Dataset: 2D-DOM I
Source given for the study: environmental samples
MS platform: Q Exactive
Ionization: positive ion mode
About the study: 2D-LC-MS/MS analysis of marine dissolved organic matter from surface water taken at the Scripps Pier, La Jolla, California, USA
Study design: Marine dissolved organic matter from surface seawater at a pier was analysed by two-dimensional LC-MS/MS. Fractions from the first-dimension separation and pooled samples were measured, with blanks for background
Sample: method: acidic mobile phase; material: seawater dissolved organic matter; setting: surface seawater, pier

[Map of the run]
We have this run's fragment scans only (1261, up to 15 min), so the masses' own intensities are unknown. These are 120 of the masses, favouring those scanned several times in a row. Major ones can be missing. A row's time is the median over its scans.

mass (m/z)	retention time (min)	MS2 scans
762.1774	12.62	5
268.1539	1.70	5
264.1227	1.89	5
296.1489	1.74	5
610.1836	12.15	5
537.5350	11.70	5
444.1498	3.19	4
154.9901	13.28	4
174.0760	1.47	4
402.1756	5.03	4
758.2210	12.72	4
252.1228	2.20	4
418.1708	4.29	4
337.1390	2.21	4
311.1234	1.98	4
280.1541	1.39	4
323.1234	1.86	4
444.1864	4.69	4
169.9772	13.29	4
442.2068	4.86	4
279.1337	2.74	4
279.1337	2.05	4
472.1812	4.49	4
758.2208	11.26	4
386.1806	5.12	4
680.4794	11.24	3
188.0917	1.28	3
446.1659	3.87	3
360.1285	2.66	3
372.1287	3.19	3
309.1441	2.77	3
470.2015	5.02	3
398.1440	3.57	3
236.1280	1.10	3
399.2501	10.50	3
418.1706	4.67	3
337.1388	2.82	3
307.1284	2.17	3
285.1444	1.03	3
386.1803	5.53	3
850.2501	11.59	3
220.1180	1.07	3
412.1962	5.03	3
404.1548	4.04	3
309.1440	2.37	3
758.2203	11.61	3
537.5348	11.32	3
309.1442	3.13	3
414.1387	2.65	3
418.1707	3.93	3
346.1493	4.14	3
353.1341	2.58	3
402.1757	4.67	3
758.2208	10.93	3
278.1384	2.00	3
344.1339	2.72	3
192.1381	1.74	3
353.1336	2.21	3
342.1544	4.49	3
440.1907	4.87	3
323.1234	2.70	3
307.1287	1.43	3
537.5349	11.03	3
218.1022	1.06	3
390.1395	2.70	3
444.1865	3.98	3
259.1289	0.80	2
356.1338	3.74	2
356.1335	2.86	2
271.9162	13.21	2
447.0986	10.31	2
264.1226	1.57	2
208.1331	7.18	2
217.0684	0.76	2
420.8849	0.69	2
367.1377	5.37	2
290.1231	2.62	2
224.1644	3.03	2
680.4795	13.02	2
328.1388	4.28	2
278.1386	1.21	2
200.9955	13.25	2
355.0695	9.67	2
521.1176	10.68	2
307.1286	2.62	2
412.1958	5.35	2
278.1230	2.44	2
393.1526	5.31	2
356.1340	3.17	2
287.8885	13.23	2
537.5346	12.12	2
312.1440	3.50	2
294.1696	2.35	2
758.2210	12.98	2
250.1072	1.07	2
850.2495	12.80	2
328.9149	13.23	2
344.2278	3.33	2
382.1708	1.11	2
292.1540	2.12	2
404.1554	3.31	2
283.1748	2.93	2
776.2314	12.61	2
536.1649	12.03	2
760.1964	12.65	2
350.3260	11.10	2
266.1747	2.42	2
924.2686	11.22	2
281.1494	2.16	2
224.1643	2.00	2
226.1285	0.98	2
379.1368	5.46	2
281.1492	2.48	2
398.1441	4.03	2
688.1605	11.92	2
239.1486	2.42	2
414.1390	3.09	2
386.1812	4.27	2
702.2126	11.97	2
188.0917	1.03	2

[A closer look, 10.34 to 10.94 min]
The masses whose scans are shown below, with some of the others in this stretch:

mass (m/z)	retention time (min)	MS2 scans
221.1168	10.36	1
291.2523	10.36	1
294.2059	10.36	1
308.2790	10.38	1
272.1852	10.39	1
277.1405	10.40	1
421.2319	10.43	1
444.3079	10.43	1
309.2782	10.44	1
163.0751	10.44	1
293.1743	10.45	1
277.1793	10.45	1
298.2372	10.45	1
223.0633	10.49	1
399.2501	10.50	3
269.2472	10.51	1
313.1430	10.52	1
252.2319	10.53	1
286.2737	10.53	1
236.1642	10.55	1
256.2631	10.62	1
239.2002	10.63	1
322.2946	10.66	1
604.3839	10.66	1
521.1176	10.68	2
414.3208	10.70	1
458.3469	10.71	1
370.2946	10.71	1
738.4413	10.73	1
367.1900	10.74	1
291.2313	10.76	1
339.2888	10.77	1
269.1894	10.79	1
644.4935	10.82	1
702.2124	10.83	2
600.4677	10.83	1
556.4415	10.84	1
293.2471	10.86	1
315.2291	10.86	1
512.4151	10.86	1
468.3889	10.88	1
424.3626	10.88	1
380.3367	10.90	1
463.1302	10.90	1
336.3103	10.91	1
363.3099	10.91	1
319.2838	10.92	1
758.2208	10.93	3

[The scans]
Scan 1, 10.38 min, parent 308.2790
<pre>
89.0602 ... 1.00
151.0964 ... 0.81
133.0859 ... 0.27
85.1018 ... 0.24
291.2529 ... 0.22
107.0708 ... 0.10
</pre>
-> [M+NH4]+ of C16H34O4; a weak lead is 2-[2-(2-decoxyethoxy)ethoxy]ethanol, CCCCCCCCCCOCCOCCOCCO or something close to it.
Peak assignments: 291.2529: C16H35O4+ (loss of NH3) | 151.0964: C6H15O4+ (loss of C10H23N) | 107.0708: C4H11O3+ | 85.1018: C6H13+

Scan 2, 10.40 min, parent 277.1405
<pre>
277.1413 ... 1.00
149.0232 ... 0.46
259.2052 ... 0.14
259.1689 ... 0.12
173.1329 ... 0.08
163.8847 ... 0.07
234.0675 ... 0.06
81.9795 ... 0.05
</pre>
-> Composition C14H22NaO4+; not identified further. This ion alone may not settle the call.

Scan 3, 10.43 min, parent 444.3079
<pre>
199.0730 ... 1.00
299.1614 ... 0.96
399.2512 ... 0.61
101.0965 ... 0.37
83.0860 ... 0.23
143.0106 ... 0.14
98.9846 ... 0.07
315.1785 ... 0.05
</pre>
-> C20H47NO7P+; most likely C20H43O7P as [M+NH4]+. No structure assigned.
Ranked candidates for C20H43O7P [M+NH4]+: CCCCCCOCCOP(=O)(OCCOCCCC)OCCOCCCC (in silico): 0.10 | none of these: 0.90
Peak assignments: 399.2512: C18H40O7P+ (loss of C2H7N) | 299.1614: C12H28O6P+ (loss of C8H19NO) | 199.0730: C6H16O5P+ | 143.0106: C2H8O5P+ | 101.0965: C6H13O+ | 98.9846: H4O4P+ | 83.0860: C6H11+

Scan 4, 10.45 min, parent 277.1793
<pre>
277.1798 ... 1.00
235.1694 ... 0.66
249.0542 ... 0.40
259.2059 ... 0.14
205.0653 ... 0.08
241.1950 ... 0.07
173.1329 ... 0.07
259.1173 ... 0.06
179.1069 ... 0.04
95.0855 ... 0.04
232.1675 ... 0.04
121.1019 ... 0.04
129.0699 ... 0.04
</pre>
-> Composition C17H25O3+; not identified further. A better scan would help confirm this.

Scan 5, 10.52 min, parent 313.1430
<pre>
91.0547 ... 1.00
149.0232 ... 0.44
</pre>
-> [M+H]+ of C19H20O4; probably Benzyl butyl phthalate, CCCCOC(=O)c1ccccc1C(=O)OCc1ccccc1 or a near isomer.
Peak assignments: 149.0232: C8H5O3+ (loss of C11H16O) | 91.0547: C7H7+

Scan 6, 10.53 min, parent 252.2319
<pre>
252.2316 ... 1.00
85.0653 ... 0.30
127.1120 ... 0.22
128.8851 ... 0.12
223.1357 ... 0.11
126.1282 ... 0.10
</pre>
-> C16H30NO+; most likely C16H29NO as [M+H]+. No structure assigned.
Ranked candidates for C16H29NO [M+H]+: CC(C)OCC1(CN2CC3CCCC(C3)C2)CC1: 0.28 | CC1CC2CCC(C1)N2CC1(COC(C)C)CC1: 0.06 | none of these: 0.66
Peak assignments: 252.2316: precursor | 127.1120: C8H15O+ (loss of C8H15N) | 126.1282: C8H16N+ (loss of C8H14O) | 85.0653: C5H9O+ (loss of C11H21N)

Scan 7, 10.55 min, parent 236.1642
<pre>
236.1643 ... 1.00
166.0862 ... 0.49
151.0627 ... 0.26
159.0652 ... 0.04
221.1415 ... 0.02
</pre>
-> Tentatively Padimate A, CCCCCOC(=O)c1ccc(N(C)C)cc1 (C14H21NO2, [M+H]+).
Ranked candidates for C14H21NO2 [M+H]+: Padimate A, CCCCCOC(=O)c1ccc(N(C)C)cc1: 0.78 | 3-methylbutyl 3-(dimethylamino)benzoate, CC(C)CCOC(=O)c1cccc(N(C)C)c1: 0.04 | none of these: 0.18
Peak assignments: 236.1643: precursor | 166.0862: C9H12NO2+ (loss of C5H10) | 151.0627: C8H9NO2+•

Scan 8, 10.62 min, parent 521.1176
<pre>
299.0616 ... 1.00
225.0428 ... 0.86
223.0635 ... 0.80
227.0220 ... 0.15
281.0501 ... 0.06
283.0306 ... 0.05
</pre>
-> Likely siloxane background ion.

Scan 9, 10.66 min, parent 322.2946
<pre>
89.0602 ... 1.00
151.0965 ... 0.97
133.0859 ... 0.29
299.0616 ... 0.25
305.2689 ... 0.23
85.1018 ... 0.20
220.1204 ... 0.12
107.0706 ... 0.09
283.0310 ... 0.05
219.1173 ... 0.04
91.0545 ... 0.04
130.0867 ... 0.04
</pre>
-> [M+NH4]+ of C17H36O4; a weak lead is 2-[2-(2-undecoxyethoxy)ethoxy]ethanol, CCCCCCCCCCCOCCOCCOCCO or something close to it.
Peak assignments: 305.2689: C17H37O4+ (loss of NH3) | 151.0965: C6H15O4+ (loss of C11H25N) | 107.0706: C4H11O3+ | 91.0545: C7H7+ | 85.1018: C6H13+

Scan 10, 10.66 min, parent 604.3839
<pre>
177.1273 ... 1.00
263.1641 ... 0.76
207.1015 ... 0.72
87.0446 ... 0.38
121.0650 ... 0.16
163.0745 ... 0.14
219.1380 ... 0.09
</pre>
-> [M+NH4]+ of C34H50O8, probably Cc1cc(CCC(=O)OCCOCCOCCOC(=O)CCc2cc(C)c(O)c(C(C)(C)C)c2)cc(C(C)(C)C)c1O.
Ranked candidates for C34H50O8 [M+NH4]+: Cc1cc(CCC(=O)OCCOCCOCCOC(=O)CCc2cc(C)c(O)c(C(C)(C)C)c2)cc(C(C)(C)C)c1O: 0.84 | none of these: 0.16
Peak assignments: 263.1641: C16H23O3+ (*CCOC(=O)CCc1cc(C)c(O)c(C(C)(C)C)c1) | 219.1380: C14H19O2+ (*C(=O)CCc1cc(C)c(O)c(C(C)(C)C)c1) | 207.1015: C12H15O3+ | 177.1273: C12H17O+ (*Cc1cc(C)c(O)c(C(C)(C)C)c1) | 121.0650: C8H9O+ | 87.0446: C4H7O2+

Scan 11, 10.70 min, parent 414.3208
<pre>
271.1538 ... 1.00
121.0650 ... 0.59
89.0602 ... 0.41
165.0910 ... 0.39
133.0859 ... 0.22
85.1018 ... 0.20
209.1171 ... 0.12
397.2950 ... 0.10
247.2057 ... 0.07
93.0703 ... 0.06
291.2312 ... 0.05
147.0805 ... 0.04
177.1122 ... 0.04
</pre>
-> C23H44NO5+; most likely C23H40O5 as [M+NH4]+. No structure assigned.
Peak assignments: 397.2950: C23H41O5+ (loss of NH3) | 271.1538: C14H23O5+ (loss of C9H21N) | 209.1171: C12H17O3+ | 165.0910: C10H13O2+ | 147.0805: C10H11O+ | 121.0650: C8H9O+ | 93.0703: C7H9+ | 85.1018: C6H13+

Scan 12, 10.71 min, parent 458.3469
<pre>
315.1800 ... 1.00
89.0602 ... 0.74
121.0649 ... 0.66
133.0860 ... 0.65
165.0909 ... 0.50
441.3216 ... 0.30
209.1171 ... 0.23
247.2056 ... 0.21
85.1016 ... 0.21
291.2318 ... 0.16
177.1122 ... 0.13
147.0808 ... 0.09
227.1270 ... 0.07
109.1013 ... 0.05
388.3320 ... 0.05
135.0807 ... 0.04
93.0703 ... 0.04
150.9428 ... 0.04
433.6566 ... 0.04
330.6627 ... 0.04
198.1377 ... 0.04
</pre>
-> C25H48NO6+; most likely C25H44O6 as [M+NH4]+. No structure assigned.
Ranked candidates for C25H44O6 [M+NH4]+: CCCCCCC(C)(C)c1ccc(OCCOCCOCCOCCOCCO)cc1: 0.28 | CCCCCCCCCc1ccc(OCCOCCOCCOCCOCCO)cc1: 0.14 | none of these: 0.58
Peak assignments: 441.3216: C25H45O6+ (loss of NH3) | 315.1800: C16H27O6+ (loss of C9H21N) | 247.2056: C17H27O+ | 209.1171: C12H17O3+ | 165.0909: C10H13O2+ | 147.0808: C10H11O+ | 135.0807: C9H11O+ | 121.0649: C8H9O+ | 109.1013: C8H13+ | 93.0703: C7H9+ | 85.1016: C6H13+

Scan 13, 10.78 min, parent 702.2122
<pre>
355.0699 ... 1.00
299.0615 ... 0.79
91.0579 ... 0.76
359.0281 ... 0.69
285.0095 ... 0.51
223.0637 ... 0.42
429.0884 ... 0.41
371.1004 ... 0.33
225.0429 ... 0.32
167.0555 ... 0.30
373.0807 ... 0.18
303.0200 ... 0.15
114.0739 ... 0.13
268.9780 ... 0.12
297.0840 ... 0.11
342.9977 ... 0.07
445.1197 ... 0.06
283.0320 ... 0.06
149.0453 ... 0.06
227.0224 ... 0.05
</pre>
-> Likely siloxane background ion.

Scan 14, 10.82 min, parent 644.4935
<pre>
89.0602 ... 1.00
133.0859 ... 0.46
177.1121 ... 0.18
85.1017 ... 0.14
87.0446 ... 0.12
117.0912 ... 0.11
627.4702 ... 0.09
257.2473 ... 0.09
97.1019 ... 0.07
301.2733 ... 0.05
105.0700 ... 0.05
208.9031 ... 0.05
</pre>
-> [M+NH4]+ of C32H66O11; a weak lead is CCCCCCCCCCCCOCCOCCOCCOCCOCCOCCOCCOCCOCCOCCO or something close to it. Class: Organooxygen compounds.
Peak assignments: 627.4702: C32H67O11+ (loss of NH3) | 301.2733: C18H37O3+ | 257.2473: C16H33O2+ | 177.1121: C8H17O4+ | 133.0859: C6H13O3+ | 117.0912: C6H13O2+ | 105.0700: C8H9+ | 97.1019: C7H13+ | 89.0602: C4H9O2+ | 87.0446: C4H7O2+ | 85.1017: C6H13+

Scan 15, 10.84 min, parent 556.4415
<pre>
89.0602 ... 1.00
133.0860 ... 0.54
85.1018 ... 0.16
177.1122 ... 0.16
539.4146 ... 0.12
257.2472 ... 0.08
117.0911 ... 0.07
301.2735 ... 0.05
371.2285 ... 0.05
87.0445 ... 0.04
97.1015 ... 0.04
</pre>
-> [M+NH4]+ of C28H58O9; a weak lead is Octaethylene glycol monododecyl ether, CCCCCCCCCCCCOCCOCCOCCOCCOCCOCCOCCOCCO or something close to it.
Peak assignments: 539.4146: C28H59O9+ (loss of NH3) | 371.2285: C16H35O9+ (loss of C12H27N) | 301.2735: C18H37O3+ | 257.2472: C16H33O2+ | 177.1122: C8H17O4+ | 133.0860: C6H13O3+ | 117.0911: C6H13O2+ | 97.1015: C7H13+ | 89.0602: C4H9O2+ | 87.0445: C4H7O2+ | 85.1018: C6H13+

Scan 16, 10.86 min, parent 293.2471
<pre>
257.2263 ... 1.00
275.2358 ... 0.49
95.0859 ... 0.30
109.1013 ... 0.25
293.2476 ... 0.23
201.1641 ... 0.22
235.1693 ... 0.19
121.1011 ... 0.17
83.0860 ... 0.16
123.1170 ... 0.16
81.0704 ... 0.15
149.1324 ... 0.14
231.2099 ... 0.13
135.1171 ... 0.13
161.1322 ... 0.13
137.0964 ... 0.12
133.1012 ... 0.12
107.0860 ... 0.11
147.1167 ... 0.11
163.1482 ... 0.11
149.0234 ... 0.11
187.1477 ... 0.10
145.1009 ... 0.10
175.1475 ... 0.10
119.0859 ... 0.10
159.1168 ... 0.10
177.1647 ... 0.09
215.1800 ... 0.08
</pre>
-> C19H33O2+; most likely C19H32O2 as [M+H]+. No structure assigned.
Peak assignments: 293.2476: precursor | 257.2263: C19H29+ (loss of 2 H2O) | 235.1693: C15H23O2+ (loss of C4H10) | 215.1800: C16H23+ | 177.1647: C13H21+ (loss of C6H12O2) | 175.1475: C13H19+ (loss of C6H14O2) | 163.1482: C12H19+ (loss of C7H14O2) | 161.1322: C12H17+ (loss of C7H16O2) | 159.1168: C12H15+ | 149.1324: C11H17+ (loss of C8H16O2) | 147.1167: C11H15+ (loss of C8H18O2) | 145.1009: C11H13+ | 137.0964: C9H13O+ (loss of C10H20O) | 135.1171: C10H15+ (loss of C9H18O2) | 133.1012: C10H13+ (loss of C9H20O2) | 123.1170: C9H15+ (loss of C10H18O2) | 121.1011: C9H13+ (loss of C10H20O2) | 119.0859: C9H11+ (loss of C10H22O2) | 109.1013: C8H13+ (loss of C11H20O2) | 107.0860: C8H11+ (loss of C11H22O2) | 95.0859: C7H11+ (loss of C12H22O2) | 83.0860: C6H11+ | 81.0704: C6H9+

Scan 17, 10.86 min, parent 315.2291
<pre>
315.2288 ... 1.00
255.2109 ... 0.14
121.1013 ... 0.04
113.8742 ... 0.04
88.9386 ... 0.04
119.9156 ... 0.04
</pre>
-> Appears at about the same time as scan 16, and the two masses fit one molecule, C19H32O2, as [M+H]+ there and [M+Na]+ here. So this ion is probably C19H32NaO2+.
Ranked candidates for C19H32O2 [M+Na]+: Androstane-3,17-diol, CC12CCC3C(CCC4CC(O)CCC43C)C1CCC2O: 0.37 | none of these: 0.63
Peak assignments: 315.2288: precursor | 255.2109: C19H27+ | 121.1013: C9H13+ (loss of C10H19NaO2)

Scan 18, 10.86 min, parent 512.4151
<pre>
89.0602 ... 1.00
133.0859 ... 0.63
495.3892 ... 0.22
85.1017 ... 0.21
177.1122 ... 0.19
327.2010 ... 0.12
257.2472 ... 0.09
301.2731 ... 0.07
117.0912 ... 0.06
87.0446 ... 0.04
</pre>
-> [M+NH4]+ of C26H54O8; probably Dodecylheptaglycol, CCCCCCCCCCCCOCCOCCOCCOCCOCCOCCOCCO or a near isomer.
Peak assignments: 495.3892: C26H55O8+ (loss of NH3) | 327.2010: C14H31O8+ (loss of C12H27N) | 257.2472: C16H33O2+ | 177.1122: C8H17O4+ | 133.0859: C6H13O3+ | 117.0912: C6H13O2+ | 89.0602: C4H9O2+ | 87.0446: C4H7O2+ | 85.1017: C6H13+

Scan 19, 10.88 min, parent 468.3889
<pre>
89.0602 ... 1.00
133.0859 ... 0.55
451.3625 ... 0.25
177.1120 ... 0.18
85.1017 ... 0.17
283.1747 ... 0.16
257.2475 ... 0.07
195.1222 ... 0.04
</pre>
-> C24H54NO7+; most likely C24H50O7 as [M+NH4]+. No structure assigned.
Ranked candidates for C24H50O7 [M+NH4]+: Hexaethylene glycol monododecyl ether, CCCCCCCCCCCCOCCOCCOCCOCCOCCOCCO: 0.38 | CCCCCCCCCCC(C)OCCOCCOCCOCCOCCOCCO (in silico): 0.05 | none of these: 0.57
Peak assignments: 451.3625: C24H51O7+ (loss of NH3) | 283.1747: C12H27O7+ (loss of C12H27N) | 257.2475: C16H33O2+ | 195.1222: C8H19O5+ | 85.1017: C6H13+

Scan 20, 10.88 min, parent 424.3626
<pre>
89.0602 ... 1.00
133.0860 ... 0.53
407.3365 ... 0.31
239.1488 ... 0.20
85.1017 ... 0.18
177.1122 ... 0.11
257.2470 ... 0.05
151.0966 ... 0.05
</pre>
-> [M+NH4]+ of C22H46O6; probably Laureth-5, CCCCCCCCCCCCOCCOCCOCCOCCOCCO or a near isomer.
Peak assignments: 407.3365: C22H47O6+ (loss of NH3) | 239.1488: C10H23O6+ (loss of C12H27N) | 151.0966: C6H15O4+ | 85.1017: C6H13+

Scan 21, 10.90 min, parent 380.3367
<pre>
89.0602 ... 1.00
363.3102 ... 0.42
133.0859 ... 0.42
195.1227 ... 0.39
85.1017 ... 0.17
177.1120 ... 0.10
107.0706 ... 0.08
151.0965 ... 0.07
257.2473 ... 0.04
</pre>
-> [M+NH4]+ of C20H42O5; probably 3,6,9,12-Tetraoxatetracosan-1-ol, CCCCCCCCCCCCOCCOCCOCCOCCO or a near isomer. Class: Organooxygen compounds.
Peak assignments: 363.3102: C20H43O5+ (loss of NH3) | 195.1227: C8H19O5+ (loss of C12H27N) | 151.0965: C6H15O4+ | 107.0706: C4H11O3+ | 85.1017: C6H13+

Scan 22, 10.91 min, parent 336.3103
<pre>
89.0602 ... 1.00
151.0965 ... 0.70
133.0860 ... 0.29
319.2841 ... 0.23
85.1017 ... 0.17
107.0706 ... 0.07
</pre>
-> [M+NH4]+ of C18H38O4; probably Triethylene Glycol Monododecyl Ether, CCCCCCCCCCCCOCCOCCOCCO or a near isomer. Class: Organooxygen compounds.
Peak assignments: 319.2841: C18H39O4+ (loss of NH3) | 151.0965: C6H15O4+ (loss of C12H27N) | 107.0706: C4H11O3+ | 85.1017: C6H13+

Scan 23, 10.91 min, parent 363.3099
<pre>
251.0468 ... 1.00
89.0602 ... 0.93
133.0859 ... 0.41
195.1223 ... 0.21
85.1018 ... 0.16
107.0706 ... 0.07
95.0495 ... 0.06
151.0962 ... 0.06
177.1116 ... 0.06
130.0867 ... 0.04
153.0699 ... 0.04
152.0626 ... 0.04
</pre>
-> Appears at about the same time as scan 21, and the two masses fit one molecule, C20H42O5, as [M+NH4]+ there and [M+H]+ here. So this ion is probably C20H43O5+.
Peak assignments: 195.1223: C8H19O5+ (loss of C12H24) | 151.0962: C6H15O4+ | 107.0706: C4H11O3+ | 95.0495: C6H7O+ | 85.1018: C6H13+

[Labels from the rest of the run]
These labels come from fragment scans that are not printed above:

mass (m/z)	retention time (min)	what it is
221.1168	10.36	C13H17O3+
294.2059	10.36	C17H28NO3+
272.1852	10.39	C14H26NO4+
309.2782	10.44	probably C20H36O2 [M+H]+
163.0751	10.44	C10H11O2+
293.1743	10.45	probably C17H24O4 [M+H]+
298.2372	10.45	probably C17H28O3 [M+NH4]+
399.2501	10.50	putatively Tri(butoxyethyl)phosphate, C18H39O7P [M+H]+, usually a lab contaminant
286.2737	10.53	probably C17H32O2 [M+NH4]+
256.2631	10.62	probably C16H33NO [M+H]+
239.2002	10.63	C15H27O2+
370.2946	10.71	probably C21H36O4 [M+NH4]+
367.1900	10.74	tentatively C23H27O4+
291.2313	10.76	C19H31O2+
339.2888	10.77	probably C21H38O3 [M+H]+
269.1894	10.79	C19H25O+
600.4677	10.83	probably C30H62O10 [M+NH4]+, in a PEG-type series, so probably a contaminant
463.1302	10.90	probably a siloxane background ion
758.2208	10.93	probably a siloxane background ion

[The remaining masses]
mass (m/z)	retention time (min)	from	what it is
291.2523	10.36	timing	probably [M+H]+ of the molecule that gives 308.2790 (tentatively 2-[2-(2-decoxyethoxy)ethoxy]ethanol or an isomer), usually a lab contaminant
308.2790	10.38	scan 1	tentatively 2-[2-(2-decoxyethoxy)ethoxy]ethanol or an isomer, C16H34O4 [M+NH4]+, usually a lab contaminant
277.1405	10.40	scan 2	probably C14H22NaO4+
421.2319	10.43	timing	probably [M+Na]+ of the molecule that gives 399.2501 (putatively Tri(butoxyethyl)phosphate), usually a lab contaminant
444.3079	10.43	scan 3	probably C20H43O7P [M+NH4]+
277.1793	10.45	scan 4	probably C17H25O3+
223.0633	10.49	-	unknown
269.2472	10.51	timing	probably [M+H]+ of the molecule that gives 286.2737 (C17H32O2)
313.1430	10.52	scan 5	likely Benzyl butyl phthalate or an isomer, C19H20O4 [M+H]+, usually a lab contaminant
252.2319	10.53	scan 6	probably C16H29NO [M+H]+
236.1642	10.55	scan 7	tentatively Padimate A, C14H21NO2 [M+H]+
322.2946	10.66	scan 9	tentatively 2-[2-(2-undecoxyethoxy)ethoxy]ethanol or an isomer, C17H36O4 [M+NH4]+, usually a lab contaminant
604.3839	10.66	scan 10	likely Cc1cc(CCC(=O)OCCOCCOCCOC(=O)CCc2cc(C)c(O)c(C(C)(C)C)c2)cc(C(C)(C)C)c1O, C34H50O8 [M+NH4]+, usually a lab contaminant
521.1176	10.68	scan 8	probably a siloxane background ion
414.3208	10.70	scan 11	probably C23H40O5 [M+NH4]+
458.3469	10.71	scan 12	probably C25H44O6 [M+NH4]+
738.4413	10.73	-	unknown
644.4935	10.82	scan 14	tentatively CCCCCCCCCCCCOCCOCCOCCOCCOCCOCCOCCOCCOCCOCCO or an isomer, C32H66O11 [M+NH4]+, usually a lab contaminant
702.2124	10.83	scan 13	probably a siloxane background ion
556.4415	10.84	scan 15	tentatively Octaethylene glycol monododecyl ether or an isomer, C28H58O9 [M+NH4]+, usually a lab contaminant
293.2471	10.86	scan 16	probably C19H32O2 [M+H]+
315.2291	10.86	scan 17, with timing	probably [M+Na]+ of the molecule that gives 293.2471 (C19H32O2)
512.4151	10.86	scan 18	likely Dodecylheptaglycol or an isomer, C26H54O8 [M+NH4]+, usually a lab contaminant
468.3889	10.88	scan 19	probably C24H50O7 [M+NH4]+, in a PEG-type series, so probably a contaminant
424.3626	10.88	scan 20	likely Laureth-5 or an isomer, C22H46O6 [M+NH4]+, usually a lab contaminant
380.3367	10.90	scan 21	likely 3,6,9,12-Tetraoxatetracosan-1-ol or an isomer, C20H42O5 [M+NH4]+, usually a lab contaminant
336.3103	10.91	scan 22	likely Triethylene Glycol Monododecyl Ether or an isomer, C18H38O4 [M+NH4]+, usually a lab contaminant
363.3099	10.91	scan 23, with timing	probably [M+H]+ of the molecule that gives 380.3367 (likely 3,6,9,12-Tetraoxatetracosan-1-ol or an isomer), usually a lab contaminant
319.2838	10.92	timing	probably [M+H]+ of the molecule that gives 336.3103 (likely Triethylene Glycol Monododecyl Ether or an isomer), usually a lab contaminant

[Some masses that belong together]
- At 10.38 min, 2 masses probably come from one molecule, tentatively 2-[2-(2-decoxyethoxy)ethoxy]ethanol or an isomer (C16H34O4), usually a lab contaminant: 308.2790 [M+NH4]+ and 291.2523 [M+H]+.
- At 10.50 min, 2 masses probably come from one molecule, putatively Tri(butoxyethyl)phosphate (C18H39O7P), usually a lab contaminant: 399.2501 [M+H]+ and 421.2319 [M+Na]+.
- At 10.53 min, 2 masses probably come from one molecule, C17H32O2: 286.2737 [M+NH4]+ and 269.2472 [M+H]+.
- At 10.86 min, 2 masses probably come from one molecule, C19H32O2: 293.2471 [M+H]+ and 315.2291 [M+Na]+.
- At 10.90 min, 2 masses probably come from one molecule, likely 3,6,9,12-Tetraoxatetracosan-1-ol or an isomer (C20H42O5), usually a lab contaminant: 380.3367 [M+NH4]+ and 363.3099 [M+H]+.
- At 10.91 min, 2 masses probably come from one molecule, likely Triethylene Glycol Monododecyl Ether or an isomer (C18H38O4), usually a lab contaminant: 336.3103 [M+NH4]+ and 319.2838 [M+H]+.